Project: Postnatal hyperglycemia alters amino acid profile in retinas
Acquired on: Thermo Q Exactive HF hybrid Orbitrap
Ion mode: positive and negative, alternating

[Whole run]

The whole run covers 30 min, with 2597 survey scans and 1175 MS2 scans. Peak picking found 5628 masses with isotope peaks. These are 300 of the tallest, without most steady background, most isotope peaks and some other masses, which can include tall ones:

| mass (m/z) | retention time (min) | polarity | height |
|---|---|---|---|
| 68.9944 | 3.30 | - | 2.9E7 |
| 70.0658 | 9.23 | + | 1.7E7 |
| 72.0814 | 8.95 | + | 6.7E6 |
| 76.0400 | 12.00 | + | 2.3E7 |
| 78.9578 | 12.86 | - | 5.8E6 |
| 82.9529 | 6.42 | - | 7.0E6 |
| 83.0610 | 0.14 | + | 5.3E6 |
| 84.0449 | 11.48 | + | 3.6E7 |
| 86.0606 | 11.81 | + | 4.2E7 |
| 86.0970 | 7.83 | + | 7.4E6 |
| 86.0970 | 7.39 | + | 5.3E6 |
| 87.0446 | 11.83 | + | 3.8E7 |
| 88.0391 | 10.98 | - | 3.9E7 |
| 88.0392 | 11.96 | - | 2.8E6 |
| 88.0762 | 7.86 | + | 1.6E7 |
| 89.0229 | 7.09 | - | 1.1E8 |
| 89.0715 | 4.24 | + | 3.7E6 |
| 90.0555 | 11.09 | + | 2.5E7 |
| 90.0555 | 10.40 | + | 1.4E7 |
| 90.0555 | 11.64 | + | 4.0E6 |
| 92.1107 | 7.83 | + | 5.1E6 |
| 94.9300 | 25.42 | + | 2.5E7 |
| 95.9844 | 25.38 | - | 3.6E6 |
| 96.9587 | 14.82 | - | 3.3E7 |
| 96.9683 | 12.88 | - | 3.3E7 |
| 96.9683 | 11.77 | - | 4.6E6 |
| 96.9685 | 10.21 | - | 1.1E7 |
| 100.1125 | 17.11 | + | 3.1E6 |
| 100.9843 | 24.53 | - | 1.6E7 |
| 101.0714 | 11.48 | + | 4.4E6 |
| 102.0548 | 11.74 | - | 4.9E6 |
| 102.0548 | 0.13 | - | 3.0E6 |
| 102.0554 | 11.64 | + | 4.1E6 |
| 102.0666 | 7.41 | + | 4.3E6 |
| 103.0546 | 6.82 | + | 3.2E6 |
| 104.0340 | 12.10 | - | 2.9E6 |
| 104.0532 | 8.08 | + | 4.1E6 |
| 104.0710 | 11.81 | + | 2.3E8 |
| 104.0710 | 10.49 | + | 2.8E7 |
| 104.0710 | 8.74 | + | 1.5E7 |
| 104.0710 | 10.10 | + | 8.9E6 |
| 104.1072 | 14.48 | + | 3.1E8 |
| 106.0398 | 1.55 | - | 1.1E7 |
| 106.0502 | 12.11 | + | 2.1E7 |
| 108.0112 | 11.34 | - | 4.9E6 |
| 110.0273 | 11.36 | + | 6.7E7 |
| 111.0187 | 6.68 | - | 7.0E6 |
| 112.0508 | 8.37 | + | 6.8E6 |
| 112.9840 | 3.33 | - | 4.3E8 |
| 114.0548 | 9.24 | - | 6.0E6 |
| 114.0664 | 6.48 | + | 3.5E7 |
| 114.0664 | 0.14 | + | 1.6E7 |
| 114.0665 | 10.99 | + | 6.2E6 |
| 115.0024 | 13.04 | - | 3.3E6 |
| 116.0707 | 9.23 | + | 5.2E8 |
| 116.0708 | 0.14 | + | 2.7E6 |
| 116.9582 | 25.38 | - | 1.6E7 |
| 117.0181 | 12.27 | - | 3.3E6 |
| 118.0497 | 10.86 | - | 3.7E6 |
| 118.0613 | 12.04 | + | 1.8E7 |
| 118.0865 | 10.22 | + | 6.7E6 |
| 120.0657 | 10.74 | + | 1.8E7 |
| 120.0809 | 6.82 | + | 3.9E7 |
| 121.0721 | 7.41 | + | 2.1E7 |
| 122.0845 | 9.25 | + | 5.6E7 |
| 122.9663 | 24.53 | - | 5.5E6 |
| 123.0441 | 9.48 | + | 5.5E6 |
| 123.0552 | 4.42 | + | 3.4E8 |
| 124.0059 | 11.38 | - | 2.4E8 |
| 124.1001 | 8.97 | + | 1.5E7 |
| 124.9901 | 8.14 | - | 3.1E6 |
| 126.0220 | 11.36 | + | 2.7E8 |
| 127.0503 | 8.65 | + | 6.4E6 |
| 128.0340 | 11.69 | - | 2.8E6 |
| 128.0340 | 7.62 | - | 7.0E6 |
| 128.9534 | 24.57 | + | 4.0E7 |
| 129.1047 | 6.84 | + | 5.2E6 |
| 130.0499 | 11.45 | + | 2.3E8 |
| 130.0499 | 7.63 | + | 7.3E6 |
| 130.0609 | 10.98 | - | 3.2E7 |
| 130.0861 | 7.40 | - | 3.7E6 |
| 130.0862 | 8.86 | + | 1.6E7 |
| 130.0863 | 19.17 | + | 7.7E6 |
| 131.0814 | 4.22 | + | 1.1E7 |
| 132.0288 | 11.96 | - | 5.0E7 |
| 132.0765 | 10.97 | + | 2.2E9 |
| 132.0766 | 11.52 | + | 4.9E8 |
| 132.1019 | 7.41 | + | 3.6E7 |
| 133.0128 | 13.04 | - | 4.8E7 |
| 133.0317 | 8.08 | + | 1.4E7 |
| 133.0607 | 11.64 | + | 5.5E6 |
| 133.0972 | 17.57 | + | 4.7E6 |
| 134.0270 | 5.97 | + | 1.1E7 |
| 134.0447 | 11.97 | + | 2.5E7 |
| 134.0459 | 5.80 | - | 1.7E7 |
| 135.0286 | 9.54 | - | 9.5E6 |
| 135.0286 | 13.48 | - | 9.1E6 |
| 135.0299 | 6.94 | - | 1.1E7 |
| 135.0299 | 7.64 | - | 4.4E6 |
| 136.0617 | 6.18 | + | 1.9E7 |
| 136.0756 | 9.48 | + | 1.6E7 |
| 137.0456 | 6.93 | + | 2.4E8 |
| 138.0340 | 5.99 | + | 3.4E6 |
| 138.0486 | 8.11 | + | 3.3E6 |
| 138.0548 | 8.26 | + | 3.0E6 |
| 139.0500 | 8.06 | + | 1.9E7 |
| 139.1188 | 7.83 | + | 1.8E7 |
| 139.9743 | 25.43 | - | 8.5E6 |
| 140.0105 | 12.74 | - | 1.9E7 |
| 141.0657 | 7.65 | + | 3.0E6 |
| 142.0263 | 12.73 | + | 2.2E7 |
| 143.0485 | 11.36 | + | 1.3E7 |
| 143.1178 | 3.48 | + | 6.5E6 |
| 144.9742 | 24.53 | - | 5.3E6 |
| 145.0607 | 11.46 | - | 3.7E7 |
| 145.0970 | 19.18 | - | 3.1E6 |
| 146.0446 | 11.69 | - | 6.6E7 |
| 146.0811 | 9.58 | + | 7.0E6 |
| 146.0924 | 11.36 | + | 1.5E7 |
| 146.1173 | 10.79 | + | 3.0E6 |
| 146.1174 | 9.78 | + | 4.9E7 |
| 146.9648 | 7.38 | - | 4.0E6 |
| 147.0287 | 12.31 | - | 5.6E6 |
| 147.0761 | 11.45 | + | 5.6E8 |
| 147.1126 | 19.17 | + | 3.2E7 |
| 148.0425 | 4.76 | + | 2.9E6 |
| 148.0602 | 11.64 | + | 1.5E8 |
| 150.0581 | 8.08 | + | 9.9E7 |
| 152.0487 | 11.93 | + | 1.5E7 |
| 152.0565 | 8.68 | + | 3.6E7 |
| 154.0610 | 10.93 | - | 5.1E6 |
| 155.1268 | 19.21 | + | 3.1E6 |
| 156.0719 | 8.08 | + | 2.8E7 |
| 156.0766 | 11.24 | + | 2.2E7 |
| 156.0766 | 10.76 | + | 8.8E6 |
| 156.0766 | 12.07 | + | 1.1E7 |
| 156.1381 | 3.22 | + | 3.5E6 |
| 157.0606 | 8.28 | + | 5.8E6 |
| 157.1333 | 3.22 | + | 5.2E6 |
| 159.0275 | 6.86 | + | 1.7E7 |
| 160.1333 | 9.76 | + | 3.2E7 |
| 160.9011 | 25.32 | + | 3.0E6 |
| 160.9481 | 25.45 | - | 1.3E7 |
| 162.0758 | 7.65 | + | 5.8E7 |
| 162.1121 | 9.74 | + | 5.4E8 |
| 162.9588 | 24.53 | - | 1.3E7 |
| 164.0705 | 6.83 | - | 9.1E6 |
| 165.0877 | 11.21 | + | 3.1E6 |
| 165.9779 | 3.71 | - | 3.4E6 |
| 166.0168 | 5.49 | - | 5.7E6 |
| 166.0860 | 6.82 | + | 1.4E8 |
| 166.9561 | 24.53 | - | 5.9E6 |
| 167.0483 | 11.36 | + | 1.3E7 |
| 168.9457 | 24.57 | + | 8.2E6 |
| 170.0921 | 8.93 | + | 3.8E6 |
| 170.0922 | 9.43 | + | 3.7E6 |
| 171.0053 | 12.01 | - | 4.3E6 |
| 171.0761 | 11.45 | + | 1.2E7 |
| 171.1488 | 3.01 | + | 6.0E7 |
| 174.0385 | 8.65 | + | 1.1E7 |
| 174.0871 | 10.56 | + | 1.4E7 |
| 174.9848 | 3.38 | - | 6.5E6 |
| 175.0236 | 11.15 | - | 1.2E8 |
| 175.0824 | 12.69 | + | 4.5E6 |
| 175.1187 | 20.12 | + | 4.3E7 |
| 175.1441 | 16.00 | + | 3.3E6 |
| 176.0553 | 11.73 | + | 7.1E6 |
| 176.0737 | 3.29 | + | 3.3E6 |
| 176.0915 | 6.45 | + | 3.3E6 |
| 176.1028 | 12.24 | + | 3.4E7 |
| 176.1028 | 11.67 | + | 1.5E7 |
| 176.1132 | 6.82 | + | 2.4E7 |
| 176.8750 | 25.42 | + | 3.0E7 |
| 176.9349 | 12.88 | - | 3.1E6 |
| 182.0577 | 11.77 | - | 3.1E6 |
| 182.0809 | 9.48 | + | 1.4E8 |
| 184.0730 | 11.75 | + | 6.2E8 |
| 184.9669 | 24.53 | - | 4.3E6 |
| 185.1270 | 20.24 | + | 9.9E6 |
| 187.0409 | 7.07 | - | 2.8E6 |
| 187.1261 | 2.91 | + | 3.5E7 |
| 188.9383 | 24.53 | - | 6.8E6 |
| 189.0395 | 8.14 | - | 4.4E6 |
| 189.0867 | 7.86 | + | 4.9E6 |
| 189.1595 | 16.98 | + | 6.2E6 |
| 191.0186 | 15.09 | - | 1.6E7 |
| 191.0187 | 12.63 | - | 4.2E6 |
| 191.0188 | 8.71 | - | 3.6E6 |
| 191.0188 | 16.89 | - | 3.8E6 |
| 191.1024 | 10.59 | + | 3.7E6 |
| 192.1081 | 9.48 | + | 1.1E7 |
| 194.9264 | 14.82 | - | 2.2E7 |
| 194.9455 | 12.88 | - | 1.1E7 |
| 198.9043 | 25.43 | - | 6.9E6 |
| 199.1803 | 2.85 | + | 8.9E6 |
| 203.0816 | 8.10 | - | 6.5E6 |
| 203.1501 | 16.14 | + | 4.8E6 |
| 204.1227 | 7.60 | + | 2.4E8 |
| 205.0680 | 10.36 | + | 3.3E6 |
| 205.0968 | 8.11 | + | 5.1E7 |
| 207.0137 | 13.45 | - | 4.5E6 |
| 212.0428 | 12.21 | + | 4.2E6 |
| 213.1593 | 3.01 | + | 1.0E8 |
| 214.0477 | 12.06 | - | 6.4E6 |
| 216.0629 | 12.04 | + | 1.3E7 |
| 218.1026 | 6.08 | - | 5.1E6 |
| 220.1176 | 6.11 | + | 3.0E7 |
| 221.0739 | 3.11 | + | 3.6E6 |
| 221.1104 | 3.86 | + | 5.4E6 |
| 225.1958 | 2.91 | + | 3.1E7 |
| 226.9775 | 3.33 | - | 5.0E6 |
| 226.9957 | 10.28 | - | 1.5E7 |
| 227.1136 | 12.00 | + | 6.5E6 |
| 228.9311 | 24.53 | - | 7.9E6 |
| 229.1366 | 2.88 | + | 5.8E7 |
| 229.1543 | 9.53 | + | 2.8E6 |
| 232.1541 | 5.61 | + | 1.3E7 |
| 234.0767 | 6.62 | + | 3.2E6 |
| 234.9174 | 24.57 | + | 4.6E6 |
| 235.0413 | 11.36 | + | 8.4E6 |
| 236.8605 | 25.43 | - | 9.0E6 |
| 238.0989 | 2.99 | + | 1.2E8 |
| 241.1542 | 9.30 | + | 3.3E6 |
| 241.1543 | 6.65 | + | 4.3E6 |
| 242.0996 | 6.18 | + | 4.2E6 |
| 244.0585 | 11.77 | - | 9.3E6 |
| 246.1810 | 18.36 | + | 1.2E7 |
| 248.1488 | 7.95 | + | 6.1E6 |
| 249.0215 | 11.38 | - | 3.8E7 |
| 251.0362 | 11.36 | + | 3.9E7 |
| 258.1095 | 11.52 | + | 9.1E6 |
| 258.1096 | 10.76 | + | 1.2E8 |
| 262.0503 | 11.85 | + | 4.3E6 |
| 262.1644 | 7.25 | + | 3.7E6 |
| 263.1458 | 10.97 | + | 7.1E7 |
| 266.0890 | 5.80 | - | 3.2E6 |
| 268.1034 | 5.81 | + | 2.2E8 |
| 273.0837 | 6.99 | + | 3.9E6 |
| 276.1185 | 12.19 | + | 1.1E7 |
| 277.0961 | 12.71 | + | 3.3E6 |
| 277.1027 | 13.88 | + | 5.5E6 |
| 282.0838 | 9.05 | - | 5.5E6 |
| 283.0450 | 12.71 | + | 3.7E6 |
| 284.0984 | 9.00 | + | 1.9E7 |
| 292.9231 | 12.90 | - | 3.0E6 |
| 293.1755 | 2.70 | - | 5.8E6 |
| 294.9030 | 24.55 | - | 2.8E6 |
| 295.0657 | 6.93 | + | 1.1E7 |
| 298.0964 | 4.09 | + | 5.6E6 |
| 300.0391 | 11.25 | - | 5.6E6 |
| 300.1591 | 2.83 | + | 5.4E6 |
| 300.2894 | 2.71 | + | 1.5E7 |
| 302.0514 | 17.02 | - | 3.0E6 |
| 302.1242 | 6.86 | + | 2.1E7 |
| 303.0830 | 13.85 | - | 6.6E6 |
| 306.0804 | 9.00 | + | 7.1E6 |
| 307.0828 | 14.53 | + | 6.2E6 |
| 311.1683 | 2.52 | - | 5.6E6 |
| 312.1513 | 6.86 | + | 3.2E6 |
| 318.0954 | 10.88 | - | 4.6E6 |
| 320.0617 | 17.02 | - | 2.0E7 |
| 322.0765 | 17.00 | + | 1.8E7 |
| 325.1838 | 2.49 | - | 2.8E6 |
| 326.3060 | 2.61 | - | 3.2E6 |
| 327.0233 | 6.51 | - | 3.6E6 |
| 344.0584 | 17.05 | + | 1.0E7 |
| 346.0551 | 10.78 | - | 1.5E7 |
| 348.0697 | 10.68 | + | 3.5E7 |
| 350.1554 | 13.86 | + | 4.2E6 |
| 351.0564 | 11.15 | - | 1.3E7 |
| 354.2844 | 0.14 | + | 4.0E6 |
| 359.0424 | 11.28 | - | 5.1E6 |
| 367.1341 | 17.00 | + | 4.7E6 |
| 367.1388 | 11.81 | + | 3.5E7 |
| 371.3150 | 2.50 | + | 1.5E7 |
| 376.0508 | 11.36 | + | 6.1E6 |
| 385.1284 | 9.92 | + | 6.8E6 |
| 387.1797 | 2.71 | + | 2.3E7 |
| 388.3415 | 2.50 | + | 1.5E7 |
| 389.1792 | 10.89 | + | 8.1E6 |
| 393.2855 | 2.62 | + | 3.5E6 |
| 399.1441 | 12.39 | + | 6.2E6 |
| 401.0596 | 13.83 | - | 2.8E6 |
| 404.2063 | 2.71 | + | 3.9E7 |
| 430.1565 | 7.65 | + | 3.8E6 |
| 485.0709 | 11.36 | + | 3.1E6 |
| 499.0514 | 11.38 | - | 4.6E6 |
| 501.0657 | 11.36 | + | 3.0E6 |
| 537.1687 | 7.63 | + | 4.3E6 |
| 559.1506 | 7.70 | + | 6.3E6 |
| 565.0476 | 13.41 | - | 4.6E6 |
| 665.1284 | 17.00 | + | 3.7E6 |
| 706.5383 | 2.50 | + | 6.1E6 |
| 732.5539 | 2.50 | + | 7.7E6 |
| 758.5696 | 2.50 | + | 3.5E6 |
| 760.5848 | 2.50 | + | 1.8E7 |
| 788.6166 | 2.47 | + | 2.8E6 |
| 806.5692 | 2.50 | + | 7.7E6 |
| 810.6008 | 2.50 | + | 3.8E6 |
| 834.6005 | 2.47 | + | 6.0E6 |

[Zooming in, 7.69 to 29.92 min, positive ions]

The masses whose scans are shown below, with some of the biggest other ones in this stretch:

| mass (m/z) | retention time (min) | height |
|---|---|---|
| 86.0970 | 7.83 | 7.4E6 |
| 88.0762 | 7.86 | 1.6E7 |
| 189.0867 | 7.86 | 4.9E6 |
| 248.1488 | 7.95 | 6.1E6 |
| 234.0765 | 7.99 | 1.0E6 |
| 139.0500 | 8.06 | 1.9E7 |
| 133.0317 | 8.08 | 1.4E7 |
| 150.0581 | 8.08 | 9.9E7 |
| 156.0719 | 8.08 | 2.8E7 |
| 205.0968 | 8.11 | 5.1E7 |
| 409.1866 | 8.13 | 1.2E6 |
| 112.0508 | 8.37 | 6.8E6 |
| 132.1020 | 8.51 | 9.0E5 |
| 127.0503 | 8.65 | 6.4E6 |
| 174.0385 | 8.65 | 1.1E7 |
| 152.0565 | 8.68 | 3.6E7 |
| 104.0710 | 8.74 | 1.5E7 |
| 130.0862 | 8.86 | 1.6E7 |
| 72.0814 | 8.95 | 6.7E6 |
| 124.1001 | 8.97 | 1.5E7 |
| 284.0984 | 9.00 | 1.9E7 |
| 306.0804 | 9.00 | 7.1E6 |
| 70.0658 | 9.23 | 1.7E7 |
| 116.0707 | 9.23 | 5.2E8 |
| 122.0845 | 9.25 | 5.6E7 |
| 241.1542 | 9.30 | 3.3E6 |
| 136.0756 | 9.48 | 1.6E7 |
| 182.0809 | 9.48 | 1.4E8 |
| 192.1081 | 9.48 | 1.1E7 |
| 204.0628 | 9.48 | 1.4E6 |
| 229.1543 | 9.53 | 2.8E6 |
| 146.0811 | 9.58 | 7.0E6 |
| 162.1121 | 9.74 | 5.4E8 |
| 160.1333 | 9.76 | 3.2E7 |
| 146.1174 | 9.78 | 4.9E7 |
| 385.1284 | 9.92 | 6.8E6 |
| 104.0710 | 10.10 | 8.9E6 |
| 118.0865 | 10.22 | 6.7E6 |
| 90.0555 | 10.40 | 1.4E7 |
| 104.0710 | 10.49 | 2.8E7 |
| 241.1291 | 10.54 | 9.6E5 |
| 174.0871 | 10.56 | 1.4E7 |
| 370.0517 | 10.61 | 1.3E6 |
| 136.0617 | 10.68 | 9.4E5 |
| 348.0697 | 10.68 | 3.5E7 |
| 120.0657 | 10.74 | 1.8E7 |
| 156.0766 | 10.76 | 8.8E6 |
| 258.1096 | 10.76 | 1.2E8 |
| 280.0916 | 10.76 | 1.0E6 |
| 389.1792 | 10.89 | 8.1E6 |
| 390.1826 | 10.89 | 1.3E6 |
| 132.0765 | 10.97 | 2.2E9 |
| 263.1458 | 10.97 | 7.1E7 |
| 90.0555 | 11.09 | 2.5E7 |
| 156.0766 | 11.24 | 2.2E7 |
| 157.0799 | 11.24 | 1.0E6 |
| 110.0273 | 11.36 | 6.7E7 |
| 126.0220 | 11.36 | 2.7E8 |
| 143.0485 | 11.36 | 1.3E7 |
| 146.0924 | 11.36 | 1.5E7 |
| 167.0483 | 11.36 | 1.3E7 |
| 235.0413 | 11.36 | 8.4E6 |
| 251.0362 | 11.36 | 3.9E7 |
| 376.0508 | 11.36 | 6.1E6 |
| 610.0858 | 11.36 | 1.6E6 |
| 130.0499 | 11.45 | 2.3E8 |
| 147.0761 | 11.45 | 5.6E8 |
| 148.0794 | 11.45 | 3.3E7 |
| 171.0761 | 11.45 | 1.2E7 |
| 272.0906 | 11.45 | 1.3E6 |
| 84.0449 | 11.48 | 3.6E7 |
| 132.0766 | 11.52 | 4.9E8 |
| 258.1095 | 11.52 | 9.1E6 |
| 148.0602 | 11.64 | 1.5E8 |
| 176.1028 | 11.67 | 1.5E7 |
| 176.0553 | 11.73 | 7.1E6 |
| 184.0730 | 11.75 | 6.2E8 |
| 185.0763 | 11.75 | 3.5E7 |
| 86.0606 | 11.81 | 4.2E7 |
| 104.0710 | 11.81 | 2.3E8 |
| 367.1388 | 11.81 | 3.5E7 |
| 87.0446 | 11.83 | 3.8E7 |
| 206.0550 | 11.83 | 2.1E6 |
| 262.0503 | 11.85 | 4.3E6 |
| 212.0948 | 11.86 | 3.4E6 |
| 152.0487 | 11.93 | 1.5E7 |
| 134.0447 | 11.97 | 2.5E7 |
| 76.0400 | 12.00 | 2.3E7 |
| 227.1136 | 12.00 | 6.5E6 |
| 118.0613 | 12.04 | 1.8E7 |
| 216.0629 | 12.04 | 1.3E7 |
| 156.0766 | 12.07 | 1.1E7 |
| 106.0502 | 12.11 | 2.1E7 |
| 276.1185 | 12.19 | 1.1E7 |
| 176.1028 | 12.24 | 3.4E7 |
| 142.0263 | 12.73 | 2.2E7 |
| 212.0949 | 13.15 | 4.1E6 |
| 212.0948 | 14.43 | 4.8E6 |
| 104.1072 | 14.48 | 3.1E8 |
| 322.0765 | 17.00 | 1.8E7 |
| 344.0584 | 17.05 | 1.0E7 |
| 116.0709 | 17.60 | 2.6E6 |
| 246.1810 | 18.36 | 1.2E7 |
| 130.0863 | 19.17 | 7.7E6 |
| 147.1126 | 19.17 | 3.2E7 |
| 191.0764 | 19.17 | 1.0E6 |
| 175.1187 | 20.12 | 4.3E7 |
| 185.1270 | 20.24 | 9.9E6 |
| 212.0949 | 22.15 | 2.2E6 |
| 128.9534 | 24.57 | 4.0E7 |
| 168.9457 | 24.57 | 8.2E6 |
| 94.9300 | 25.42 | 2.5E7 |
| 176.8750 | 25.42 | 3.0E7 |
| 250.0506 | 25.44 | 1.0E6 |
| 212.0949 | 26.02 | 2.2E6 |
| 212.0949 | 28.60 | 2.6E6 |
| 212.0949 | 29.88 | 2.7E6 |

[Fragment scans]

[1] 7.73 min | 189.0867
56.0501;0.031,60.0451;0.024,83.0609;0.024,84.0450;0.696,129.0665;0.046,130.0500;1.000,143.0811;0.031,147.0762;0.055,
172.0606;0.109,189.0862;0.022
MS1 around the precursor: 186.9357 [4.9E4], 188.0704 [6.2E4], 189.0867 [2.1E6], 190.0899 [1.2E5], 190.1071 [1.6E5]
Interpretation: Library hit: Aceglutamide; C7H12N2O4; [M+H]+; CC(=O)NC(CCC(N)=O)C(=O)O. Stereochemistry is not determined. (Organic acids and derivatives / Carboxylic acids and derivatives).
Peaks: 189.0862 precursor; 172.0606 C7H10NO4+ (loss of NH3); 147.0762 C5H11N2O3+ (loss of C2H2O); 143.0811 C6H11N2O2+ (loss of CH2O2); 130.0500 C5H8NO3+ (loss of C2H5NO); 129.0665 C5H9N2O2+ (loss of C2H4O2); 84.0450 C4H6NO+; 83.0609 C4H7N2+; 60.0451 C2H6NO+

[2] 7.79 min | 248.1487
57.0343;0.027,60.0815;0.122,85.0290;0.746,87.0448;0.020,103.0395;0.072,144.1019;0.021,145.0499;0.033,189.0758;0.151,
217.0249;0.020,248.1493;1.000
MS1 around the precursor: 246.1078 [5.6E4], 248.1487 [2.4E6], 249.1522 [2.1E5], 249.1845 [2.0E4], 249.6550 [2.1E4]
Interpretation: CAR 4:0;O, C11H21NO5, [M+H]+ (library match). Class: acylcarnitine.
Peaks: 248.1493 precursor; 189.0758 C8H13O5+ (loss of C3H9N); 144.1019 C7H14NO2+; 103.0395 C4H7O3+; 85.0290 C4H5O2+; 60.0815 C3H10N+

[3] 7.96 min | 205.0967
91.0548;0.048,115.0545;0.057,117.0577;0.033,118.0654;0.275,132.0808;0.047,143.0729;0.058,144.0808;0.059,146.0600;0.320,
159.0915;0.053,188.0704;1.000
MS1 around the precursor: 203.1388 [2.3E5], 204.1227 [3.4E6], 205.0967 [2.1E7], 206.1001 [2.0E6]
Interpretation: C11H12N2O2, seen as [M+H]+. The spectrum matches Tryptophan, c1cccc2[nH]cc(CC(N)C(=O)O)c12 (MSI level 2).
Peaks: 188.0704 C11H10NO2+ (loss of NH3); 159.0915 C10H11N2+ tryptophan immonium; 146.0600 C9H8NO+ (loss of C2H5NO); 144.0808 C10H10N+ (loss of CH3NO2); 132.0808 C9H10N+ (loss of C2H3NO2); 118.0654 C8H8N+ (loss of C3H5NO2); 115.0545 C9H7+ (loss of C2H6N2O2); 91.0548 C7H7+

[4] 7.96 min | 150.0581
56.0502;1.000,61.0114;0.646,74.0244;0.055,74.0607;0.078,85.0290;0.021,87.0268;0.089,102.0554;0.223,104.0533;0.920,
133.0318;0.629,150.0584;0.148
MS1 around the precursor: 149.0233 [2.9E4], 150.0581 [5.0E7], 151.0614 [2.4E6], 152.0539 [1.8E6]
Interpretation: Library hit: Methionine; C5H11NO2S; [M+H]+; CSCCC(N)C(=O)O.
Peaks: 150.0584 precursor; 133.0318 C5H9O2S+ (loss of NH3); 104.0533 C4H10NS+ (loss of CH2O2); 102.0554 C4H8NO2+ (loss of CH4S); 87.0268 C4H7S+ (loss of CH5NO2); 85.0290 C4H5O2+; 74.0607 C3H8NO+ (loss of C2H4OS); 74.0244 C2H4NO2+ (loss of C3H8S); 61.0114 C2H5S+ (loss of C3H7NO2); 56.0502 C3H6N+ (loss of C2H6O2S)

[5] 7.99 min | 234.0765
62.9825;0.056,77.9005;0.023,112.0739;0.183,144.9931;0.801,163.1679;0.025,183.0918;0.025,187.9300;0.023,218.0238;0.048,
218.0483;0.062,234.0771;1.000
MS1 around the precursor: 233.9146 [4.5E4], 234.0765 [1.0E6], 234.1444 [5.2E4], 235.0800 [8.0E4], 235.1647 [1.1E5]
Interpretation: Tentative composition C7H17NNaO4S+. A better scan would help confirm this.
Peaks: 234.0771 precursor; 144.9931 C3H6NaO3S+ (loss of C4H11NO); 112.0739 C4H11NNaO+
Possible structures for C7H17NO4S [M+Na]+ (probability): 0.10 C[N+](C)(CCO)CCCS(=O)(=O)[O-]; 0.90 not listed

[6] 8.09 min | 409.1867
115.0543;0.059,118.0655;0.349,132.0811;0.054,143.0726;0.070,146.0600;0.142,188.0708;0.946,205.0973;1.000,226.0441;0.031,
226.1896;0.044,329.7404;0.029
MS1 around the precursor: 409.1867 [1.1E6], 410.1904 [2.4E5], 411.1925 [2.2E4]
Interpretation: Appears at about the same time as scan 3, and together they fit one molecule, C11H12N2O2, as [M+H]+ there and [2M+H]+ here. So this ion is probably C22H25N4O4+.
Peaks: 205.0973 C11H13N2O2+; 188.0708 C11H10NO2+; 146.0600 C9H8NO+; 132.0811 C9H10N+; 118.0655 C8H8N+; 115.0543 C9H7+

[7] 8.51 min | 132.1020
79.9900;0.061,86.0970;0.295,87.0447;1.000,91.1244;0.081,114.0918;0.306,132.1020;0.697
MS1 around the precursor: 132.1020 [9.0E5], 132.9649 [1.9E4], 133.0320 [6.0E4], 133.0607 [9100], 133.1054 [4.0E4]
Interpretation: Ion C6H14NO2+, likely [M+H]+ of C6H13NO2; structure open.
Peaks: 132.1020 precursor; 114.0918 C6H12NO+ (loss of H2O); 87.0447 C4H7O2+ (loss of C2H7N); 86.0970 C5H12N+ (loss of CH2O2)

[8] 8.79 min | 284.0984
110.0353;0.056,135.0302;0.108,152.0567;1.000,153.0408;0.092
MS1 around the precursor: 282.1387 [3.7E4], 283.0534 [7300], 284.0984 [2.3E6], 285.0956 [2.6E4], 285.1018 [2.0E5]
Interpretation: Ion C10H14N5O5+, likely [M+H]+ of C10H13N5O5; structure open. Class: Purine nucleosides.
Peaks: 153.0408 C5H5N4O2+; 152.0567 C5H6N5O+; 135.0302 C5H3N4O+; 110.0353 C4H4N3O+
Possible structures for C10H13N5O5 [M+H]+ (probability): 0.43 Guanosine, Nc1nc2c(ncn2C2OC(CO)C(O)C2O)c(=O)[nH]1; 0.57 not listed

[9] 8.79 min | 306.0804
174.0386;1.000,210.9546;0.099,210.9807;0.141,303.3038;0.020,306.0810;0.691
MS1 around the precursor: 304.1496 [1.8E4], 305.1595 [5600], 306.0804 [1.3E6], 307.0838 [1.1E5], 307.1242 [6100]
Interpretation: Elutes with scan 8, and the two masses fit one molecule, C10H13N5O5, as [M+H]+ there and [M+Na]+ here. That would make the ion C10H13N5NaO5+.
Peaks: 306.0810 precursor; 174.0386 C5H5N5NaO+

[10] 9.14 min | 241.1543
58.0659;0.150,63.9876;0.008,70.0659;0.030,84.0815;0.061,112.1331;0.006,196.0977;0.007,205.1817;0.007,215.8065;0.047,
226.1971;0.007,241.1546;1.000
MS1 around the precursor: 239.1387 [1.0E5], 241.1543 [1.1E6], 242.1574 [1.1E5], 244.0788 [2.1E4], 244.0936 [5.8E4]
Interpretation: Composition C12H21N2O3+; not identified further. Class: Carboxylic acids and derivatives.
Peaks: 241.1546 precursor; 196.0977 C10H14NO3+ (loss of C2H7N); 84.0815 C5H10N+; 70.0659 C4H8N+; 58.0659 C3H8N+

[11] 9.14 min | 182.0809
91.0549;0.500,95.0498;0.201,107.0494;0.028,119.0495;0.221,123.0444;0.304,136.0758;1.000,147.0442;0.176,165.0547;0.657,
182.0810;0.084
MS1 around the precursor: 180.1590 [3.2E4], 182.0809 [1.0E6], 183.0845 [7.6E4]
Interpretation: Level 2: Tyrosine | C9H11NO3 | [M+H]+ | NC(Cc1ccc(O)cc1)C(=O)O Stereochemistry is not determined.
Peaks: 182.0810 precursor; 165.0547 C9H9O3+ (loss of NH3); 147.0442 C9H7O2+ (loss of H2O + NH3); 136.0758 C8H10NO+ (loss of CH2O2); 123.0444 C7H7O2+ (loss of C2H5NO); 119.0495 C8H7O+ (loss of CH5NO2); 107.0494 C7H7O+ (loss of C2H5NO2); 95.0498 C6H7O+ (loss of C3H5NO2); 91.0549 C7H7+ (loss of C2H5NO3)

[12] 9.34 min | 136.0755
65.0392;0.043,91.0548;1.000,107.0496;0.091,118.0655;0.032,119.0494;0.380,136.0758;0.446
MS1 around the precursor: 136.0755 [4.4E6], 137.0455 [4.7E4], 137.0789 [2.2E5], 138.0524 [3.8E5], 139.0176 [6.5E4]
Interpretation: This mass peaks at the same time as that of scan 11, which has this ion among its fragments, so it may be a piece broken off in the ion source. Without that clue: Composition C8H10NO+; not identified further.
Peaks: 136.0758 precursor; 119.0494 C8H7O+ (loss of NH3); 107.0496 C7H7O+ (loss of CH3N); 91.0548 C7H7+ (loss of CH3NO); 65.0392 C5H5+ (loss of C3H5NO)

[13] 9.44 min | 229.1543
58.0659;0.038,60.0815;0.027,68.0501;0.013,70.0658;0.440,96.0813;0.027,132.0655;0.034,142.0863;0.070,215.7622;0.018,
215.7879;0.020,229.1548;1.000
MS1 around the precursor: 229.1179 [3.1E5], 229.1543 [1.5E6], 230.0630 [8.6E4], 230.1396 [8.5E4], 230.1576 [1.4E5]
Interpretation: Composition C11H21N2O3+; not identified further. Class: Carboxylic acids and derivatives.
Peaks: 229.1548 precursor; 142.0863 C7H12NO2+ (loss of C4H9NO); 132.0655 C5H10NO3+ (loss of C6H11N); 96.0813 C6H10N+; 70.0658 C4H8N+; 60.0815 C3H10N+; 58.0659 C3H8N+

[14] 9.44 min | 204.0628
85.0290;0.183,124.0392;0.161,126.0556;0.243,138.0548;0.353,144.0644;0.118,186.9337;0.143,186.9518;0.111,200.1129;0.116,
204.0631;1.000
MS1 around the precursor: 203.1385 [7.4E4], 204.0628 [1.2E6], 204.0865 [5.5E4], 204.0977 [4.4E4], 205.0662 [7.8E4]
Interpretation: This mass peaks at the same time as that of scan 11, and the two masses fit one molecule, C9H11NO3, as [M+H]+ there and [M+Na]+ here. So this ion is probably C9H11NNaO3+.
Peaks: 204.0631 precursor; 138.0548 C7H8NO2+ (loss of C2H3NaO); 126.0556 C6H8NO2+ (loss of C3H3NaO); 124.0392 C6H6NO2+ (loss of C3H5NaO); 85.0290 C4H5O2+

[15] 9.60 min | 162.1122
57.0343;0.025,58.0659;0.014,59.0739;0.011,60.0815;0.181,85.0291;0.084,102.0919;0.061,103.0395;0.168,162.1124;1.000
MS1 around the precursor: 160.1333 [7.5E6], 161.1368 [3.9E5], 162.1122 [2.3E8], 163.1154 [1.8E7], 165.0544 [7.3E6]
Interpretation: Composition C7H16NO3+; not identified further. Class: Organonitrogen compounds.
Peaks: 162.1124 precursor; 103.0395 C4H7O3+ (loss of C3H9N); 102.0919 C5H12NO+ (loss of C2H4O2); 85.0291 C4H5O2+; 60.0815 C3H10N+; 58.0659 C3H8N+; 57.0343 C3H5O+

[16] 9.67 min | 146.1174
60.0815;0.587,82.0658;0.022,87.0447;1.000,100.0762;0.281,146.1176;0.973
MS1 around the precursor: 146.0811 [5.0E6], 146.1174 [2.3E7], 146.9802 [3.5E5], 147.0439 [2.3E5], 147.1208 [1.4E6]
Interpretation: Composition C7H16NO2+; not identified further.
Peaks: 146.1176 precursor; 100.0762 C5H10NO+ (loss of C2H6O); 87.0447 C4H7O2+ (loss of C3H9N); 60.0815 C3H10N+ (loss of C4H6O2)
Possible structures for C7H16NO2 [M]+ (probability): 0.42 Acetylcholine, CC(=O)OCC[N+](C)(C)C; 0.13 Deoxycarnitine, C[N+](C)(C)CCCC(=O)O; 0.45 not listed

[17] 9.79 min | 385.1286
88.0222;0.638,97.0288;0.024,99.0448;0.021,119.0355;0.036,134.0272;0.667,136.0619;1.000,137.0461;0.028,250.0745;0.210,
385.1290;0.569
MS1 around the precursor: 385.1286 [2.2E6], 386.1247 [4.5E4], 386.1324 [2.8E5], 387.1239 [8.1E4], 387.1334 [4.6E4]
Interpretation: Putatively S-adenosylhomocysteine (C14H20N6O5S, [M+H]+): Nc1ncnc2c1ncn2C1OC(CSCCC(N)C(=O)O)C(O)C1O.
Peaks: 385.1290 precursor; 250.0745 C9H16NO5S+; 137.0461 C5H5N4O+; 136.0619 C5H6N5+ protonated adenine; 134.0272 C4H8NO2S+; 119.0355 C5H3N4+; 99.0448 C5H7O2+; 97.0288 C5H5O2+; 88.0222 C3H6NS+

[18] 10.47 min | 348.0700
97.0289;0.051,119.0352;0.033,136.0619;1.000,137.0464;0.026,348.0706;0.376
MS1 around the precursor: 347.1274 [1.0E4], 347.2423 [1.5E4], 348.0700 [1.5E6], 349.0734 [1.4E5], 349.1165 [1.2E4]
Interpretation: Putatively adenosine 5'-monophosphate (C10H14N5O7P, [M+H]+): O(CC1OC(n2cnc3c(N)ncnc32)C(O)C1O)P(=O)(O)O The spectrum does not separate it from 3'-AMP (Nc1ncnc2c1ncn2C1OC(CO)C(OP(=O)(O)O)C1O).
Peaks: 348.0706 precursor; 137.0464 C5H5N4O+; 136.0619 C5H6N5+; 119.0352 C5H3N4+; 97.0289 C5H5O2+

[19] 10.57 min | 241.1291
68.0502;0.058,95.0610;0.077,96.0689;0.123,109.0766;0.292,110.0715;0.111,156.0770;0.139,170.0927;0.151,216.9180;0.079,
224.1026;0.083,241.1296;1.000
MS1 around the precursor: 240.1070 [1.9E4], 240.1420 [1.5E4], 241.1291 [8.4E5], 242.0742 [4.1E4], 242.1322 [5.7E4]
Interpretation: Level 3: C10H16N4O3 | [M+H]+ | Anserine or isomer | Cn1cncc1CC(N=C(O)CCN)C(=O)O.
Peaks: 241.1296 precursor; 224.1026 C10H14N3O3+ (loss of NH3); 170.0927 C7H12N3O2+ (loss of C3H5NO); 110.0715 C5H8N3+; 109.0766 C6H9N2+; 95.0610 C5H7N2+; 68.0502 C4H6N+

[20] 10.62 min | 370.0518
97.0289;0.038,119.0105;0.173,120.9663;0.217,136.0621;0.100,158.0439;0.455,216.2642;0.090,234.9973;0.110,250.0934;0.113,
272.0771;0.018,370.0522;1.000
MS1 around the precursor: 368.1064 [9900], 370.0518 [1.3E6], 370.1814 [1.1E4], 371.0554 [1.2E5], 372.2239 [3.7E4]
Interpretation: [M+Na]+ of adenosine 5'-monophosphate (C10H14N5O7P); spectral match. Nc1ncnc2c1ncn2C1OC(COP(=O)(O)O)C(O)C1O. Compound class: Purine nucleotides.
Peaks: 370.0522 precursor; 158.0439 C5H5N5Na+; 136.0621 C5H6N5+ protonated adenine; 119.0105 C5H4NaO2+; 97.0289 C5H5O2+

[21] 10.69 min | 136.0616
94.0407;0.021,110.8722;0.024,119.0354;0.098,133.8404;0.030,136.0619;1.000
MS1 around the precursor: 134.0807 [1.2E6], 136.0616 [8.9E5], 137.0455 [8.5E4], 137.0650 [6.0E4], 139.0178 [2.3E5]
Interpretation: This mass peaks at the same time as that of scan 18, which has this ion among its fragments, so it may be a piece broken off in the ion source. Without that clue: Composition C5H6N5+; not identified further. Class: Imidazopyrimidines.
Peaks: 136.0619 precursor; 119.0354 C5H3N4+ (loss of NH3); 94.0407 C4H4N3+ (loss of CH2N2)

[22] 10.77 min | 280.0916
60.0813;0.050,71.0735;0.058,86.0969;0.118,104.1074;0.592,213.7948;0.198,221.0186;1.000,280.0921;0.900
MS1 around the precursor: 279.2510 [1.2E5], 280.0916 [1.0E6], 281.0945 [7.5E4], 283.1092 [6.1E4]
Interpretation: C8H20NO6P, seen as [M+Na]+; assigned to Glycero-3-phosphocholine, C[N+](C)(C)CCOP(=O)([O-])OCC(O)CO.
Peaks: 280.0921 precursor; 221.0186 C5H11NaO6P+ (loss of C3H9N); 104.1074 C5H14NO+ choline; 86.0969 C5H12N+; 60.0813 C3H10N+ protonated trimethylamine
Possible structures for C8H20NO6P [M+Na]+ (probability): 0.97 Glycero-3-phosphocholine, C[N+](C)(C)CCOP(=O)([O-])OCC(O)CO; 0.03 not listed

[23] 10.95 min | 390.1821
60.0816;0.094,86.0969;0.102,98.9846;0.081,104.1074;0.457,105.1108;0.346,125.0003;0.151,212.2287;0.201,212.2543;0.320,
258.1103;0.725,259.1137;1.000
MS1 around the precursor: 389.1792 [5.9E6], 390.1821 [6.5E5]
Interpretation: By mass alone: 104.1074 C5H14NO+, 86.0969 C5H12N+.

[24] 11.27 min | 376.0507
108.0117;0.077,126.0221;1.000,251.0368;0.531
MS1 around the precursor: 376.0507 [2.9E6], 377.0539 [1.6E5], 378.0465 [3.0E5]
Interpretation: Tentative formulas, best first: C17H15ClN3O3S+ 0.10.

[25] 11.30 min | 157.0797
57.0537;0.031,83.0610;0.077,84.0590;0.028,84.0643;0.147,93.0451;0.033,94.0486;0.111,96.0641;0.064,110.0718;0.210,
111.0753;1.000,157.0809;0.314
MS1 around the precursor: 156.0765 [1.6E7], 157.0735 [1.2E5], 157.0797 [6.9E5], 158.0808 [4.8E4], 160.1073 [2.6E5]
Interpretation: Mass differences fit CH2O2 to 111.0753. By mass alone: 83.0610 C4H7N2+.

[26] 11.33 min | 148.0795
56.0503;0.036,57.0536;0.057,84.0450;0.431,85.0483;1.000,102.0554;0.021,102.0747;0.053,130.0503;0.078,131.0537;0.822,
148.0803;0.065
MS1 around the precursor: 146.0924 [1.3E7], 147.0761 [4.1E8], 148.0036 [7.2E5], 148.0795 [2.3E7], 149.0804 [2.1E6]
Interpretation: Composition C5H11N2O3+; not identified further. The selected precursor is its M+1 isotope peak.

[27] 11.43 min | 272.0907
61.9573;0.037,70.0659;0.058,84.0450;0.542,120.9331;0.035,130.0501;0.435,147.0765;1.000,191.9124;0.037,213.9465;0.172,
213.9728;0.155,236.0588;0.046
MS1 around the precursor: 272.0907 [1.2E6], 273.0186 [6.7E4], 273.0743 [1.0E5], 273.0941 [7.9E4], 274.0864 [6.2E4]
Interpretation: Tentative formulas, best first: C7H18N3O6S+ 0.77. Top candidate: [M+H]+ of C7H17N3O6S. If C7H18N3O6S+: fragments: 147.0765 C5H11N2O3+, 130.0501 C5H8NO3+, 84.0450 C4H6NO+, 70.0659 C4H8N+.

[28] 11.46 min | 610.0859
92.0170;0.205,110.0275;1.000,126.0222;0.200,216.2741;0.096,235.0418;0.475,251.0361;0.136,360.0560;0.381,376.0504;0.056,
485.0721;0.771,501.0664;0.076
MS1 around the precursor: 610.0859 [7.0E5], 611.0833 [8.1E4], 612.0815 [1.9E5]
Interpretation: Tentative formulas, best first: C17H30N3O15P2S+ 0.56. Top candidate: [M+H]+ of C17H29N3O15P2S. If C17H30N3O15P2S+: fragment formulas: 110.0275 C2H8NO2S+, 92.0170 C2H6NOS+.

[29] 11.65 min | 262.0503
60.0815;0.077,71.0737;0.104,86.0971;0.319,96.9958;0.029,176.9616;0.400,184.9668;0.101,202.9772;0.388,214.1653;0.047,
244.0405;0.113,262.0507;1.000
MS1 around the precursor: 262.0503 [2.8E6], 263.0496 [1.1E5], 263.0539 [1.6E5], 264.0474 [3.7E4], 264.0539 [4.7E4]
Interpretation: Mass differences fit H2O to 244.0405, C3H9N to 202.9772. Tentative formulas, best first: C6H17NO6PS+ 0.39; C11H13NNaO3S+ 0.18; C10H14Cl2N3O+ 0.11.

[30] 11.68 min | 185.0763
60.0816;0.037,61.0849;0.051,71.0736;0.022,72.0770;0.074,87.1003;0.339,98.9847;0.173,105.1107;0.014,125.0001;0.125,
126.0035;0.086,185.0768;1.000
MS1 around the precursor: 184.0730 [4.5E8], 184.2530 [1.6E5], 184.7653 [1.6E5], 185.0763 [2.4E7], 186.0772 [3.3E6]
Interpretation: Composition C5H15NO4P+; not identified further. The selected precursor is its M+1 isotope peak.

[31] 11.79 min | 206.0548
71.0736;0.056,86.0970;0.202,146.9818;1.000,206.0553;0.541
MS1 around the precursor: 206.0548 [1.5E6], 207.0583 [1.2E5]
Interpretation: Likely Phosphocholine, C[N+](C)(C)CCOP(=O)([O-])O (C5H14NO4P, [M+Na]+). Class: Organic phosphoric acids and derivatives.
Peaks: 206.0553 precursor; 146.9818 C2H5NaO4P+ (loss of C3H9N); 86.0970 C5H12N+
Possible structures for C5H14NO4P [M+Na]+ (probability): 0.89 Phosphocholine, C[N+](C)(C)CCOP(=O)([O-])O; 0.11 not listed

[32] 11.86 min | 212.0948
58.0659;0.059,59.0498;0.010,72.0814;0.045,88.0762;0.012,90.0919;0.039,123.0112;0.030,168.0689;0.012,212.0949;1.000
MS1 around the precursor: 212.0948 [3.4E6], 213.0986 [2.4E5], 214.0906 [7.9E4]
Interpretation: Composition C7H18NO4S+; not identified further.
Peaks: 212.0949 precursor; 168.0689 C5H14NO3S+ (loss of C2H4O); 123.0112 C3H7O3S+ (loss of C4H11NO); 90.0919 C4H12NO+; 88.0762 C4H10NO+; 72.0814 C4H10N+; 59.0498 C3H7O+; 58.0659 C3H8N+

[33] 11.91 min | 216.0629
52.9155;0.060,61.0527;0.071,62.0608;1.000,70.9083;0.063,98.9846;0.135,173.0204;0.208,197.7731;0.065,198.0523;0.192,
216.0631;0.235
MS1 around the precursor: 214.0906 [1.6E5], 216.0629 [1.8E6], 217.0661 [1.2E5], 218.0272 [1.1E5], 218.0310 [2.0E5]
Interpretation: Likely glycerol-3-phosphoethanolamine, NCCOP(=O)(O)OCC(O)CO (C5H14NO6P, [M+H]+). Class: Glycerophospholipids.
Peaks: 216.0631 precursor; 198.0523 C5H13NO5P+ (loss of H2O); 173.0204 C3H10O6P+ (loss of C2H5N); 98.9846 H4O4P+; 62.0608 C2H8NO+
Possible structures for C5H14NO6P [M+H]+ (probability): 0.86 glycerol-3-phosphoethanolamine, NCCOP(=O)(O)OCC(O)CO; 0.14 not listed

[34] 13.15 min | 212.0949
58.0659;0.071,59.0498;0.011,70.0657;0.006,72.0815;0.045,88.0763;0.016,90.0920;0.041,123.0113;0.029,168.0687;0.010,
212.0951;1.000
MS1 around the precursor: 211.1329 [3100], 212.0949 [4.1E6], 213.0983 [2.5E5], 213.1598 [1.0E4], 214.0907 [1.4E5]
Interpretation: Composition C7H18NO4S+; not identified further. Class: Organic sulfonic acids and derivatives.
Peaks: 212.0951 precursor; 168.0687 C5H14NO3S+ (loss of C2H4O); 123.0113 C3H7O3S+ (loss of C4H11NO); 90.0920 C4H12NO+; 88.0763 C4H10NO+; 72.0815 C4H10N+; 70.0657 C4H8N+; 59.0498 C3H7O+; 58.0659 C3H8N+

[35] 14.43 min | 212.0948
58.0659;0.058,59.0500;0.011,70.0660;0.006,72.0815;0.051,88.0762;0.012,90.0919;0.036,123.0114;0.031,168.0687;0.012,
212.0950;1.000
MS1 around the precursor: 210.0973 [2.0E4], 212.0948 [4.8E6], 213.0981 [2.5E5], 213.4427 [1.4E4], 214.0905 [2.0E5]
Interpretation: Composition C7H18NO4S+; not identified further. Class: Organic sulfonic acids and derivatives.
Peaks: 212.0950 precursor; 168.0687 C5H14NO3S+ (loss of C2H4O); 123.0114 C3H7O3S+ (loss of C4H11NO); 90.0919 C4H12NO+; 88.0762 C4H10NO+; 72.0815 C4H10N+; 70.0660 C4H8N+; 59.0500 C3H7O+; 58.0659 C3H8N+

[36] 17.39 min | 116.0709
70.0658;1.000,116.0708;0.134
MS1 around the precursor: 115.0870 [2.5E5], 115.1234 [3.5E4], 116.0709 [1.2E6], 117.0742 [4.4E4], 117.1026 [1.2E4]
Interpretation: Tentative composition C5H10NO2+. Class: Carboxylic acids and derivatives.
Peaks: 116.0708 precursor; 70.0658 C4H8N+ (loss of CH2O2)
Possible structures for C5H9NO2 [M+H]+ (probability): 0.32 Proline, O=C(O)C1CCCN1; 0.68 not listed

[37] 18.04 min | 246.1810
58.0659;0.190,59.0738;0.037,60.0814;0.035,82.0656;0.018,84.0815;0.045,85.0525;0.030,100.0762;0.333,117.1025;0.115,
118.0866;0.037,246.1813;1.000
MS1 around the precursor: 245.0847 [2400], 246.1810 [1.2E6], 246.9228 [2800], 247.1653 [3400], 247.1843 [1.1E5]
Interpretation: [M]+ of C11H24N3O3; best candidate, uncertain: C[N+](C)(C)CC(=O)NCCCCC(N)C(=O)O.
Peaks: 246.1813 precursor; 118.0866 C5H12NO2+; 117.1025 C5H13N2O+; 100.0762 C5H10NO+; 84.0815 C5H10N+; 82.0656 C5H8N+; 60.0814 C3H10N+; 58.0659 C3H8N+
Possible structures for C11H24N3O3 [M]+ (probability): 0.61 C[N+](C)(C)CC(=O)NCCCCC(N)C(=O)O; 0.05 C[N+](C)(C)CC(=O)NC(CCCCN)C(=O)O (in silico); 0.34 not listed

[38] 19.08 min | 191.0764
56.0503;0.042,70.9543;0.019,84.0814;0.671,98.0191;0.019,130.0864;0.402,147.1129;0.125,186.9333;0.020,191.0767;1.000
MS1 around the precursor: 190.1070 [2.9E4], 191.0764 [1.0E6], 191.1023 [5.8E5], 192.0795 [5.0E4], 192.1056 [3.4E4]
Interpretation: Unknown.

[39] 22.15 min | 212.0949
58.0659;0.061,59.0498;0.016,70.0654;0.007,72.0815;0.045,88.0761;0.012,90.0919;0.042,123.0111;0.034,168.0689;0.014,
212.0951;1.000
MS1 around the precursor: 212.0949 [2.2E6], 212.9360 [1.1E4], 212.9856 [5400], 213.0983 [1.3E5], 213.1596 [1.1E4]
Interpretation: Composition C7H18NO4S+; not identified further. Class: Organic sulfonic acids and derivatives.
Peaks: 212.0951 precursor; 168.0689 C5H14NO3S+ (loss of C2H4O); 123.0111 C3H7O3S+ (loss of C4H11NO); 90.0919 C4H12NO+; 88.0761 C4H10NO+; 72.0815 C4H10N+; 70.0654 C4H8N+; 59.0498 C3H7O+; 58.0659 C3H8N+

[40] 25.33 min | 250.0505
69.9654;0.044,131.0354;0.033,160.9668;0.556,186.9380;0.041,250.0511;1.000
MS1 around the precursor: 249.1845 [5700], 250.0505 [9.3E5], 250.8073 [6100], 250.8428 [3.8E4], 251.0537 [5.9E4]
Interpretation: Reads as inorganic or metal-containing ion.

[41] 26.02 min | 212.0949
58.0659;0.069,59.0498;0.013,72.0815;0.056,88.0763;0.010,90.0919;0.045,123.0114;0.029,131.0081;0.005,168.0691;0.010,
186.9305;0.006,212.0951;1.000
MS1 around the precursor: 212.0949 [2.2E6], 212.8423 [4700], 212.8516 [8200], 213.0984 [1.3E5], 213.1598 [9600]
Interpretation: Composition C7H18NO4S+; not identified further. Class: Organic sulfonic acids and derivatives.
Peaks: 212.0951 precursor; 168.0691 C5H14NO3S+ (loss of C2H4O); 123.0114 C3H7O3S+ (loss of C4H11NO); 90.0919 C4H12NO+; 88.0763 C4H10NO+; 72.0815 C4H10N+; 59.0498 C3H7O+; 58.0659 C3H8N+

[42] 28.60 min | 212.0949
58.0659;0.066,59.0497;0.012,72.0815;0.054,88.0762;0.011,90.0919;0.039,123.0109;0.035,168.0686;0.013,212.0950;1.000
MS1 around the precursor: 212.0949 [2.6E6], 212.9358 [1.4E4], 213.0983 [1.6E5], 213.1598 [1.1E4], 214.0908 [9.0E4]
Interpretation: Composition C7H18NO4S+; not identified further. Class: Organic sulfonic acids and derivatives.
Peaks: 212.0950 precursor; 168.0686 C5H14NO3S+ (loss of C2H4O); 123.0109 C3H7O3S+ (loss of C4H11NO); 90.0919 C4H12NO+; 88.0762 C4H10NO+; 72.0815 C4H10N+; 59.0497 C3H7O+; 58.0659 C3H8N+

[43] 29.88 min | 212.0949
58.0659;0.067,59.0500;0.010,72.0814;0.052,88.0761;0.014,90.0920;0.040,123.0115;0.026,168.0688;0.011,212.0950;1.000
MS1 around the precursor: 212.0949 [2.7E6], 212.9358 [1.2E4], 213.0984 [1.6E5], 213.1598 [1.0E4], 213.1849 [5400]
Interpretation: Composition C7H18NO4S+; not identified further. Class: Organic sulfonic acids and derivatives.
Peaks: 212.0950 precursor; 168.0688 C5H14NO3S+ (loss of C2H4O); 123.0115 C3H7O3S+ (loss of C4H11NO); 90.0920 C4H12NO+; 88.0761 C4H10NO+; 72.0814 C4H10N+; 59.0500 C3H7O+; 58.0659 C3H8N+

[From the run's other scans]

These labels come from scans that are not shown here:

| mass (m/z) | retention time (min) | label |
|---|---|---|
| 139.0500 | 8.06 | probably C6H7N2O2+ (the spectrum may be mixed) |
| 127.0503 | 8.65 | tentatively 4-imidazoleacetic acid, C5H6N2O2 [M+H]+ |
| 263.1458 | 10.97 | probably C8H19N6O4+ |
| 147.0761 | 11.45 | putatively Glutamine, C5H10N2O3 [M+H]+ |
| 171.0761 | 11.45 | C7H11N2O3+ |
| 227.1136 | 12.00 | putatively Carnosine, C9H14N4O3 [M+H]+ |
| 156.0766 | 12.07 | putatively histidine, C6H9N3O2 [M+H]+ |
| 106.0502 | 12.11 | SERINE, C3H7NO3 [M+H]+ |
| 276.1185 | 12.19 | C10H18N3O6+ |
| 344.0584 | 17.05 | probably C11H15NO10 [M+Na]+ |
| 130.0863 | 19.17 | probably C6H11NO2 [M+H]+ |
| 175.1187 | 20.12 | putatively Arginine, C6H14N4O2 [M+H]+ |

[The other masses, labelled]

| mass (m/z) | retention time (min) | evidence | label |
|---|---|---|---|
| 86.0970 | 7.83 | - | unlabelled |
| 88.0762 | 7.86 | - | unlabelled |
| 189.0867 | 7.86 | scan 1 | putatively Aceglutamide, C7H12N2O4 [M+H]+ |
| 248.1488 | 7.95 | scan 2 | putatively CAR 4:0;O, C11H21NO5 [M+H]+ |
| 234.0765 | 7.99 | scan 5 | tentatively C7H17NNaO4S+ |
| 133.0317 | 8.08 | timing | probably [M+H-NH3]+ of the molecule that gives 150.0581 (putatively Methionine) |
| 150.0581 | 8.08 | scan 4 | putatively Methionine, C5H11NO2S [M+H]+ |
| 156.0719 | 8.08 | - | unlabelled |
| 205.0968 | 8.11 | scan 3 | putatively Tryptophan, C11H12N2O2 [M+H]+ |
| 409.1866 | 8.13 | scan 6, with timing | probably [2M+H]+ of the molecule that gives 205.0968 (putatively Tryptophan) |
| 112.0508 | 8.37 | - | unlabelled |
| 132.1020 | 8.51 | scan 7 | probably C6H13NO2 [M+H]+ |
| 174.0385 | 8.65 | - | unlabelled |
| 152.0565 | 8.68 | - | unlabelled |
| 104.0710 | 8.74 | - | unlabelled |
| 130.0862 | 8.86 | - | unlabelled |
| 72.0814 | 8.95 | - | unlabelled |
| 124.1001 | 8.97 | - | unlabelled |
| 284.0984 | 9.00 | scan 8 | probably C10H13N5O5 [M+H]+ |
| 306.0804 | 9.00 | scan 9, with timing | probably [M+Na]+ of the molecule that gives 284.0984 (C10H13N5O5) |
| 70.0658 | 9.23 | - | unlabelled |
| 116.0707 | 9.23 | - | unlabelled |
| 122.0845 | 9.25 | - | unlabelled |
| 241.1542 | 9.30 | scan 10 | C12H21N2O3+ |
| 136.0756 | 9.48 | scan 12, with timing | C8H10NO+, probably an in-source fragment of the molecule that gives 182.0809 (putatively Tyrosine) |
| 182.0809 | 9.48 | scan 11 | putatively Tyrosine, C9H11NO3 [M+H]+ |
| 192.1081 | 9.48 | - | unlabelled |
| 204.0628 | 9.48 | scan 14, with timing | probably [M+Na]+ of the molecule that gives 182.0809 (putatively Tyrosine) |
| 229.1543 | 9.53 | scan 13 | C11H21N2O3+ |
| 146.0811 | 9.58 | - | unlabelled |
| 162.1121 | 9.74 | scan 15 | C7H16NO3+ |
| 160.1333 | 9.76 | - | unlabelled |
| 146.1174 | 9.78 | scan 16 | C7H16NO2+ |
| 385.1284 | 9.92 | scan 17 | putatively S-adenosylhomocysteine, C14H20N6O5S [M+H]+ |
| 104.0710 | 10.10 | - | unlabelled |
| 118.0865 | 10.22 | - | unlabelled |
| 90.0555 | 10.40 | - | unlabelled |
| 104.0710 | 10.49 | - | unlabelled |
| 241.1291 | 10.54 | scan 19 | tentatively Anserine or an isomer, C10H16N4O3 [M+H]+ |
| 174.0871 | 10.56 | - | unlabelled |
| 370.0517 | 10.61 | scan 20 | putatively adenosine 5'-monophosphate, C10H14N5O7P [M+Na]+ |
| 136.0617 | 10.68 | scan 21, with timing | C5H6N5+, probably an in-source fragment of the molecule that gives 348.0697 (putatively adenosine 5'-monophosphate or an isomer) |
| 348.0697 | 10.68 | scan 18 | putatively adenosine 5'-monophosphate or an isomer, C10H14N5O7P [M+H]+ |
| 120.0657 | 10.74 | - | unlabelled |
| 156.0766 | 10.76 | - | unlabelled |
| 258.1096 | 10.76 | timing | probably [M+H]+ of the molecule that gives 280.0916 (Glycero-3-phosphocholine) |
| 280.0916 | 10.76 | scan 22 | Glycero-3-phosphocholine, C8H20NO6P [M+Na]+ |
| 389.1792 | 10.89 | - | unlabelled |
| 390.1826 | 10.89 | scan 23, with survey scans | probably an isotope peak of 389.1792 |
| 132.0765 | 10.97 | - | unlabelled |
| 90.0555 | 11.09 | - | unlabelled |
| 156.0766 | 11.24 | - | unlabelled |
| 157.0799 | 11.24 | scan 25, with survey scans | probably an isotope peak of 156.0766 |
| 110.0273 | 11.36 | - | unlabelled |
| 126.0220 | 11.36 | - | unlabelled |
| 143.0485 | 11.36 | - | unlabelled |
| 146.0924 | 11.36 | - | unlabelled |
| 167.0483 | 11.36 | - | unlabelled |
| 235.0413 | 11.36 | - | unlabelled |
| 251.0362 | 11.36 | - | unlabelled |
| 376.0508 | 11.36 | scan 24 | unlabelled |
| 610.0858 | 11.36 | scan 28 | unlabelled |
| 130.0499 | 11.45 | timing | probably [M+H-NH3]+ of the molecule that gives 147.0761 (putatively Glutamine) |
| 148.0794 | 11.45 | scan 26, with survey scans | probably an isotope peak of 147.0761 |
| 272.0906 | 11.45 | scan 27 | unlabelled |
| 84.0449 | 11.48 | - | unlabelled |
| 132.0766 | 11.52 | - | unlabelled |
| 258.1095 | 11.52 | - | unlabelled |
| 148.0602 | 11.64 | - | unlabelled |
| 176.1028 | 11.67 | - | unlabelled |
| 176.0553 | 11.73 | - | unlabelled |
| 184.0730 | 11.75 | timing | probably [M+H]+ of the molecule that gives 206.0550 (likely Phosphocholine) |
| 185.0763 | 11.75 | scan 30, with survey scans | probably an isotope peak of 184.0730 |
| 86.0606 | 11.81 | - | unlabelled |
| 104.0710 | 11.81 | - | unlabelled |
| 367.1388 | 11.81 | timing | probably [2M+H]+ of the molecule that gives 206.0550 (likely Phosphocholine) |
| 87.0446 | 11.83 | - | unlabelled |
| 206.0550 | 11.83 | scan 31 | likely Phosphocholine, C5H14NO4P [M+Na]+ |
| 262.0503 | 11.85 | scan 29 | unlabelled |
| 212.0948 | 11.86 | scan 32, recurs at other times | C7H18NO4S+ (perhaps background, or a peak's tail) |
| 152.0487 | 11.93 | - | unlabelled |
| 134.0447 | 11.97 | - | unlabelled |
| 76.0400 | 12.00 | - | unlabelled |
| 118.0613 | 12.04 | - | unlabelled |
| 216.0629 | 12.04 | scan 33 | likely glycerol-3-phosphoethanolamine, C5H14NO6P [M+H]+ |
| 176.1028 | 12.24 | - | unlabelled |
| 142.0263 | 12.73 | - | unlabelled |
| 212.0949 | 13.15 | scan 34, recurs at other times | C7H18NO4S+ (perhaps background, or a peak's tail) |
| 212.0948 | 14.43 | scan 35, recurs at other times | C7H18NO4S+ (perhaps background, or a peak's tail) |
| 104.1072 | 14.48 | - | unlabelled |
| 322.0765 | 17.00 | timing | probably [M+H]+ of the molecule that gives 344.0584 (C11H15NO10) |
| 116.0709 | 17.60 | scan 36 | tentatively C5H10NO2+ |
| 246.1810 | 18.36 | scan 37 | tentatively C[N+](C)(C)CC(=O)NCCCCC(N)C(=O)O, C11H24N3O3 [M]+ |
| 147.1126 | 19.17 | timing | probably [M+NH4]+ of the molecule that gives 130.0863 (C6H11NO2) |
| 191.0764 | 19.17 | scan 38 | unlabelled |
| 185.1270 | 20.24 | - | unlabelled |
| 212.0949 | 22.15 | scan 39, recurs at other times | C7H18NO4S+ (perhaps background, or a peak's tail) |
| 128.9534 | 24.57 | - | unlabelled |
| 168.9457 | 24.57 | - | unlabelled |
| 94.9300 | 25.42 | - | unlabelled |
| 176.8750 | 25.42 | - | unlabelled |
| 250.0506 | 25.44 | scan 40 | probably an inorganic or metal-containing ion |
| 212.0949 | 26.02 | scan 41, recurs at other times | C7H18NO4S+ (perhaps background, or a peak's tail) |
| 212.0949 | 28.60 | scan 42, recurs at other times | C7H18NO4S+ (perhaps background, or a peak's tail) |
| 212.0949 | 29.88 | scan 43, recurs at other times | C7H18NO4S+ (perhaps background, or a peak's tail) |

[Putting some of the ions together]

- At 8.08 min, 2 masses probably come from one molecule, putatively Methionine (C5H11NO2S): 150.0581 [M+H]+ and 133.0317 [M+H-NH3]+.
- At 8.11 min, 2 masses probably come from one molecule, putatively Tryptophan (C11H12N2O2): 205.0968 [M+H]+ and 409.1866 [2M+H]+.
- At 9.00 min, 2 masses probably come from one molecule, C10H13N5O5: 284.0984 [M+H]+ and 306.0804 [M+Na]+.
- At 9.48 min, 3 masses probably come from one molecule, putatively Tyrosine (C9H11NO3): 182.0809 [M+H]+, 204.0628 [M+Na]+ and 136.0756 fragment.
- At 10.68 min, 2 masses probably come from one molecule, putatively adenosine 5'-monophosphate or an isomer (C10H14N5O7P): 348.0697 [M+H]+ and 136.0617 fragment.
- At 10.76 min, 2 masses probably come from one molecule, Glycero-3-phosphocholine (C8H20NO6P): 280.0916 [M+Na]+ and 258.1096 [M+H]+.
- At 11.45 min, 2 masses probably come from one molecule, putatively Glutamine (C5H10N2O3): 147.0761 [M+H]+ and 130.0499 [M+H-NH3]+.
- At 11.83 min, 3 masses probably come from one molecule, likely Phosphocholine (C5H14NO4P): 206.0550 [M+Na]+, 184.0730 [M+H]+ and 367.1388 [2M+H]+.
- At 17.05 min, 2 masses probably come from one molecule, C11H15NO10: 344.0584 [M+Na]+ and 322.0765 [M+H]+.
- At 19.17 min, 2 masses probably come from one molecule, C6H11NO2: 130.0863 [M+H]+ and 147.1126 [M+NH4]+.